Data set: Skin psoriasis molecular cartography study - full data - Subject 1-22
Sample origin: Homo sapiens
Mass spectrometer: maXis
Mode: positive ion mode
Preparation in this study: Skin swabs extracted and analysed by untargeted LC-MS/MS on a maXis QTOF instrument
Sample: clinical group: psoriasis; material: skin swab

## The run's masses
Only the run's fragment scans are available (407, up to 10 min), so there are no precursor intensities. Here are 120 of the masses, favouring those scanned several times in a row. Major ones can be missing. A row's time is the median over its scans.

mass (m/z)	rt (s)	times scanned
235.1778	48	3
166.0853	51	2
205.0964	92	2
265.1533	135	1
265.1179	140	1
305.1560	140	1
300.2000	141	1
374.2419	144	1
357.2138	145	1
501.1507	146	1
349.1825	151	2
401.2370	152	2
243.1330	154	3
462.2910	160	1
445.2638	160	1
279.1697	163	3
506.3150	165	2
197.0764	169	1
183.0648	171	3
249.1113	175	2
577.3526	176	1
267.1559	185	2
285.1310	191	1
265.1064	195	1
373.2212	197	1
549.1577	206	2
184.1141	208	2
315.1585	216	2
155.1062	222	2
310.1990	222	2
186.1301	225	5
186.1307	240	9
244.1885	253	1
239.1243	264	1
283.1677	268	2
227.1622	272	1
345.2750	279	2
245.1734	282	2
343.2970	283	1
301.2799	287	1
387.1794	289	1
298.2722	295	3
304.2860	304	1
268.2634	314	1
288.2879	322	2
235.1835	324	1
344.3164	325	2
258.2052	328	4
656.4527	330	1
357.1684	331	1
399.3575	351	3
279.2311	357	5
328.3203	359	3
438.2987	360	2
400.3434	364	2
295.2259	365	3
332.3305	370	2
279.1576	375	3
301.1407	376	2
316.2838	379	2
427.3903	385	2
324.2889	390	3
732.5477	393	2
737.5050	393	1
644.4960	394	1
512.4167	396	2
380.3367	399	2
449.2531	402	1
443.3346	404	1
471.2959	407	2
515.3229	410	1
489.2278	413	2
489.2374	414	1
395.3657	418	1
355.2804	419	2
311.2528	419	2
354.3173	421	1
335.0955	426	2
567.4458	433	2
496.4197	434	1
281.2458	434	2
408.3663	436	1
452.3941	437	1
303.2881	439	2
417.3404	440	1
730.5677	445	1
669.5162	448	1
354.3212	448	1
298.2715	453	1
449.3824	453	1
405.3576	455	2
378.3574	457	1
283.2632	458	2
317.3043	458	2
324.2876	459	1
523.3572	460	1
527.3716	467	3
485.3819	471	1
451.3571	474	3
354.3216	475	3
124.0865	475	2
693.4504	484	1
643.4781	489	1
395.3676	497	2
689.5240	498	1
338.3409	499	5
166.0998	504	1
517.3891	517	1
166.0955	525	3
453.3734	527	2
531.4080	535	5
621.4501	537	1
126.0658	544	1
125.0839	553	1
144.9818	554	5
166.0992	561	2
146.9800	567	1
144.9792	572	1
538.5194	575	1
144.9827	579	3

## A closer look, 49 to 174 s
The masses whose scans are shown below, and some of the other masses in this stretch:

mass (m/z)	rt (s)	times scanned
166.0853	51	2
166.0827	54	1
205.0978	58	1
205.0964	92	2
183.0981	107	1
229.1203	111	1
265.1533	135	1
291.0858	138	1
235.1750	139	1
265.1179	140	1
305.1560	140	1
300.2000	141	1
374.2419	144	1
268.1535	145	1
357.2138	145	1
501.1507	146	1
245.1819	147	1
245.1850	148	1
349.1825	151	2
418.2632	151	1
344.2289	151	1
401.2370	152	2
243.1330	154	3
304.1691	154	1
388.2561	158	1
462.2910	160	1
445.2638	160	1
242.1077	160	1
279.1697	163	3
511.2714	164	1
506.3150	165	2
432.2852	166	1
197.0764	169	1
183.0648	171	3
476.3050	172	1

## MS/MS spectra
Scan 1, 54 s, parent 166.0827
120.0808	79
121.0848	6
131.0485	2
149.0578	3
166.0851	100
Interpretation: Ion formula probably C7H13NNaO2+. This scan alone may not settle the call.

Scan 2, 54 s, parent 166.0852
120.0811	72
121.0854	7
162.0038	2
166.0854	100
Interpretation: The ion is C9H12NO2+.
Fragment ions: 120.0811 C8H10N+ (loss of CH2O2) | 166.0854 C9H12NO2+ precursor

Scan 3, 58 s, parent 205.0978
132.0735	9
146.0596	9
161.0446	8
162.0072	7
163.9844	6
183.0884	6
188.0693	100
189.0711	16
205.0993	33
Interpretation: Tentatively Tryptophan, NC(Cc1c[nH]c2ccccc12)C(=O)O or a related isomer (C11H12N2O2, [M+H]+). This scan alone may not settle the call.
Ranked candidates for C11H12N2O2 [M+H]+: Tryptophan, NC(Cc1c[nH]c2ccccc12)C(=O)O: 0.41 | none of these: 0.59
Fragment ions: 146.0596 C9H8NO+ (loss of C2H5NO) | 188.0693 C11H10NO2+ (loss of NH3) | 205.0993 C11H13N2O2+ precursor

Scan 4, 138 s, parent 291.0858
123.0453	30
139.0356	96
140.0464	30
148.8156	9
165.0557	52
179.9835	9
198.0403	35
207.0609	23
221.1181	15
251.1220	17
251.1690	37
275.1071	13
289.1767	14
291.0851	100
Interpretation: Ion C15H15O6+, likely [M+H]+ of C15H14O6; structure open. Some main peaks are unassigned, so the spectrum may be mixed.

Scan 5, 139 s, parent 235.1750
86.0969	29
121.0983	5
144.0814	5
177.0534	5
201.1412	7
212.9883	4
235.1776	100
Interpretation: By mass alone: 86.0969 C5H12N+. Possible markers: 86.0969 (leucine or isoleucine immonium). Formula: undetermined. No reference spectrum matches.

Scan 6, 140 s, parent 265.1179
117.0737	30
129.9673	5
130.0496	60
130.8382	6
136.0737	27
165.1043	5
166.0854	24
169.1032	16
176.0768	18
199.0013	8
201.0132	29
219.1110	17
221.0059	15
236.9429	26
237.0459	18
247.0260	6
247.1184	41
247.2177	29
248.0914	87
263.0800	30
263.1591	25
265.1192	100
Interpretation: Ion C13H17N2O4+, likely [M+H]+ of C13H16N2O4; structure open.

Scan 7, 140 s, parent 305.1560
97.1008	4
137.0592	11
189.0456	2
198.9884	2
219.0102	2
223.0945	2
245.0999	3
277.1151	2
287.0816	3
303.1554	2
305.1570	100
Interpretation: Tentatively Hexaethylene glycol, OCCOCCOCCOCCOCCOCCO or a related isomer (C12H26O7, [M+Na]+). Likely class: Organooxygen compounds. Another ion of the same compound would help confirm this.
Fragment ions: 97.1008 C7H13+ | 137.0592 C8H9O2+ | 245.0999 C9H18NaO6+ (loss of C3H8O)

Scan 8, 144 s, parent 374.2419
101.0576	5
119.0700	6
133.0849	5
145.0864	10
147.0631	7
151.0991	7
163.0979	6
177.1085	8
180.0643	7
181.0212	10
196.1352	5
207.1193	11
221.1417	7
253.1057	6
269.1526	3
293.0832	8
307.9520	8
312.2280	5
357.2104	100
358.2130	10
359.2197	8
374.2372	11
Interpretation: By mass alone: 145.0864 C7H13O3+, 119.0700 C5H11O3+. Formula: undetermined. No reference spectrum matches.

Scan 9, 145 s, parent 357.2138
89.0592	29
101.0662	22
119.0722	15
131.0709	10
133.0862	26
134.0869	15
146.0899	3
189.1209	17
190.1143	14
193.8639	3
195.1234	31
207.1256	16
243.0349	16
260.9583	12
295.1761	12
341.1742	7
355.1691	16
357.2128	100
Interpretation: Ion formula probably C15H33O9+. Another ion of the same compound would help confirm this.

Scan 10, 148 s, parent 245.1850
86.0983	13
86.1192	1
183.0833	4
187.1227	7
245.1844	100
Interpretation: Ion formula probably C12H25N2O3+.

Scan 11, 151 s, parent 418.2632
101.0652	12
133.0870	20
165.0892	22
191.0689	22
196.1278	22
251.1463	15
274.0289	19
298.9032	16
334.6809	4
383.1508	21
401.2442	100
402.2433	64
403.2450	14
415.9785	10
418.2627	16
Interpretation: Ion formula probably C17H40NO10+. This scan alone may not settle the call. Some main peaks are unassigned, so the spectrum may be mixed.

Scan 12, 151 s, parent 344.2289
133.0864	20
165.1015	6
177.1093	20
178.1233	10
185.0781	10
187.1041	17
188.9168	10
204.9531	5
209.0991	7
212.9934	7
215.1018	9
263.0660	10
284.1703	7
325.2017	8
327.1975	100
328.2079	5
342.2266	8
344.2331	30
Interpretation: The ion is C14H34NO8+. This scan alone may not settle the call.

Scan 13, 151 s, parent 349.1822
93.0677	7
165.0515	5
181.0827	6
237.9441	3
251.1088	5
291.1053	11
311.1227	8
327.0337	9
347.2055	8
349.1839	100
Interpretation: Ion formula probably C18H23F2N4O+. This scan alone may not settle the call.

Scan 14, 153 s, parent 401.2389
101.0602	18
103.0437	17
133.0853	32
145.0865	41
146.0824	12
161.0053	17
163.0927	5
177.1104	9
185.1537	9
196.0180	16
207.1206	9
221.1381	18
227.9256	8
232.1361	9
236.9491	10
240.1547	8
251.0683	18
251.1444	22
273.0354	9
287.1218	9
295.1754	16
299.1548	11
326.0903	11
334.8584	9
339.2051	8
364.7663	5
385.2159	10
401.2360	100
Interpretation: Ion formula probably C17H37O10+. This scan alone may not settle the call.

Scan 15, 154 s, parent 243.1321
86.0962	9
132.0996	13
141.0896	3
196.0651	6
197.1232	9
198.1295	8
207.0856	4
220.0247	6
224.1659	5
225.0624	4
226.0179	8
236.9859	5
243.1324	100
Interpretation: The ion is C11H19N2O4+. This scan alone may not settle the call.

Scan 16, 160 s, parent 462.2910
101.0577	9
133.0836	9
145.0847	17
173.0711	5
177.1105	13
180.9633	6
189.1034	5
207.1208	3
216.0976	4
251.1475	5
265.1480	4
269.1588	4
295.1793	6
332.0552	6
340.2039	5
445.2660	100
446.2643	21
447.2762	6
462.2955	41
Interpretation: Ion C19H44NO11+, likely [M+NH4]+ of C19H40O11; structure open. Likely class: Glycerolipids. This scan alone may not settle the call.
Ranked candidates for C19H40O11 [M+NH4]+: OCCOCCOCCOCCOCCOCC(O)COCCOCCOCCO (in silico): 0.07 | OCCOCCOCCOCCOCC(O)COCCOCCOCCOCCO (in silico): 0.05 | none of these: 0.88
Fragment ions: 145.0847 C7H13O3+ | 251.1475 C11H23O6+ | 445.2660 C19H41O11+ (loss of NH3) | 462.2955 C19H44NO11+ precursor

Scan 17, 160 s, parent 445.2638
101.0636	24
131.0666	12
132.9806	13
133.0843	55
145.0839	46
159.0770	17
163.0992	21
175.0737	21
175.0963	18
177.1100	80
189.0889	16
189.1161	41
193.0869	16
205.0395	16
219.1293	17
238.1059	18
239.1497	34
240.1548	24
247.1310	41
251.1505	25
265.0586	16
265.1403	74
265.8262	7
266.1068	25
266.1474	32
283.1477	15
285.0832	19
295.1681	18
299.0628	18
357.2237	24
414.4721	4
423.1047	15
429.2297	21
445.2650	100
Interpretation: Elutes with scan 16, and the two masses fit one molecule, C19H40O11, as [M+NH4]+ there and [M+H]+ here. Without that clue: Ion formula probably C20H37N4O7+. This scan alone may not settle the call.
Fragment ions: 159.0770 C6H11N2O3+ | 163.0992 C10H13NO+• | 175.0737 C9H9N3O+• | 175.0963 C8H15O4+ | 189.0889 C10H11N3O+• | 193.0869 C11H13O3+ | 240.1548 C8H22N3O5+ | 265.1403 C10H21N2O6+ (loss of C10H16N2O) | 283.1477 C10H23N2O7+ (loss of C10H14N2) | 285.0832 C12H15NO7+• | 295.1681 C18H21N3O+• | 357.2237 C17H31N3O5+• | 445.2650 C20H37N4O7+ precursor

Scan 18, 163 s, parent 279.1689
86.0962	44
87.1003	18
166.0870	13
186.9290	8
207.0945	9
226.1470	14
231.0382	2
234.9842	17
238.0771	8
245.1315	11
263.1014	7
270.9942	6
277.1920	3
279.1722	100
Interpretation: Ion C15H23N2O3+, likely [M+H]+ of C15H22N2O3; structure open.

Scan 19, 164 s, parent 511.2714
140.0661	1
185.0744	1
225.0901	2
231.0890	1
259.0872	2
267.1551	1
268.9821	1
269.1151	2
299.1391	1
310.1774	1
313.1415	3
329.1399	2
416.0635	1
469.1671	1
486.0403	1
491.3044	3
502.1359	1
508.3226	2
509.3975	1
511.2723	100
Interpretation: The ion is C21H44NaO12+. Another ion of the same compound would help confirm this.

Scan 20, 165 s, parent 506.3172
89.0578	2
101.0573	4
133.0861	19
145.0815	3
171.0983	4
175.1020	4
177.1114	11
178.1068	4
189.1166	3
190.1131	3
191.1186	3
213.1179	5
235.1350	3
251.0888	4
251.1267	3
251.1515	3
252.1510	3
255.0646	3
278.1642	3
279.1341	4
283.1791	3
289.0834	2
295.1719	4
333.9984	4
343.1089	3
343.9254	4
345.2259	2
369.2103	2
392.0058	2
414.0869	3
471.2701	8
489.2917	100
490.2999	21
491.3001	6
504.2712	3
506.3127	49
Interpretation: Ion C21H48NO12+, likely [M+NH4]+ of C21H44O12; structure open. Likely class: Glycerolipids. This scan alone may not settle the call.
Ranked candidates for C21H44O12 [M+NH4]+: OCCOCCOCCOCCOCCOCC(O)COCCOCCOCCOCCO (in silico): 0.06 | OCCOCCOCCOCCOCCOCCOCC(O)COCCOCCOCCO (in silico): 0.04 | none of these: 0.90
Fragment ions: 133.0861 C6H13O3+ | 177.1114 C8H17O4+ | 489.2917 C21H45O12+ (loss of NH3) | 506.3127 C21H48NO12+ precursor

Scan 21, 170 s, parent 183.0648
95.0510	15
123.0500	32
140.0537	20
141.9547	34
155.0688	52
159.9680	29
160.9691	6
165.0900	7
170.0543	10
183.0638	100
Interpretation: Ion C9H11O4+, likely [M+H]+ of C9H10O4; structure open.

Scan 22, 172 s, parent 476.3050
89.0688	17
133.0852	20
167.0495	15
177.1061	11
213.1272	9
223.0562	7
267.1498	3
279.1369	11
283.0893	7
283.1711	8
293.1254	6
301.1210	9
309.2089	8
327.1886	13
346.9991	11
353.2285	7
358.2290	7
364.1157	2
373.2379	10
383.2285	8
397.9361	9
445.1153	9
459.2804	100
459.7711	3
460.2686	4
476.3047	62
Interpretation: Ion formula probably C20H46NO11+. This scan alone may not settle the call.
Fragment ions: 133.0852 C6H13O3+ | 167.0495 C12H7O+ | 213.1272 C15H17O+ | 383.2285 C17H35O9+ | 459.2804 C20H43O11+ (loss of NH3) | 476.3047 C20H46NO11+ precursor

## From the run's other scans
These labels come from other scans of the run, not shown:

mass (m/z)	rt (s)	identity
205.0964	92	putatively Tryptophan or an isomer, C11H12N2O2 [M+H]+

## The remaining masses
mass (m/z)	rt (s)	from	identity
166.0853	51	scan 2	C9H12NO2+
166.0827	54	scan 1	tentatively C7H13NNaO2+
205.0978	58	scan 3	tentatively Tryptophan or an isomer, C11H12N2O2 [M+H]+
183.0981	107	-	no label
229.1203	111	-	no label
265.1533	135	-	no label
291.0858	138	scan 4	probably C15H14O6 [M+H]+ (the spectrum may be mixed)
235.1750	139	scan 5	no label
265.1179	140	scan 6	probably C13H16N2O4 [M+H]+
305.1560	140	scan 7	tentatively Hexaethylene glycol or an isomer, C12H26O7 [M+Na]+, usually a lab contaminant
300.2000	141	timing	probably [M+NH4]+ of the molecule that gives 305.1560 (tentatively Hexaethylene glycol or an isomer), usually a lab contaminant
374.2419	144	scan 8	no label
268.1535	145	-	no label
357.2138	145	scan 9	tentatively C15H33O9+
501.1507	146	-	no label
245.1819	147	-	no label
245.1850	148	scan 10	tentatively C12H25N2O3+
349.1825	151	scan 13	tentatively C18H23F2N4O+
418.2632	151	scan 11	tentatively C17H40NO10+ (the spectrum may be mixed)
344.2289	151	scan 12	probably C14H34NO8+
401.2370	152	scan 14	tentatively C17H37O10+
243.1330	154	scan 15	probably C11H19N2O4+
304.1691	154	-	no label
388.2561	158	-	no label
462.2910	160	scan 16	probably C19H40O11 [M+NH4]+
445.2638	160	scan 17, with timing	tentatively C20H37N4O7+, though it may just be [M+H]+ of the molecule that gives 462.2910 (C19H40O11)
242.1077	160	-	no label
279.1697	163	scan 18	probably C15H22N2O3 [M+H]+
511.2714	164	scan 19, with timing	probably [M+Na]+ of the molecule that gives 506.3150 (C21H44O12)
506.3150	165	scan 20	probably C21H44O12 [M+NH4]+
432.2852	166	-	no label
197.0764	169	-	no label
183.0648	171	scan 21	probably C9H10O4 [M+H]+
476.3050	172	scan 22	tentatively C20H46NO11+

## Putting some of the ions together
- At 140 s, 2 masses probably come from one molecule, tentatively Hexaethylene glycol or an isomer (C12H26O7), usually a lab contaminant: 305.1560 [M+Na]+ and 300.2000 [M+NH4]+.
- At 165 s, 2 masses probably come from one molecule, C21H44O12: 506.3150 [M+NH4]+ and 511.2714 [M+Na]+.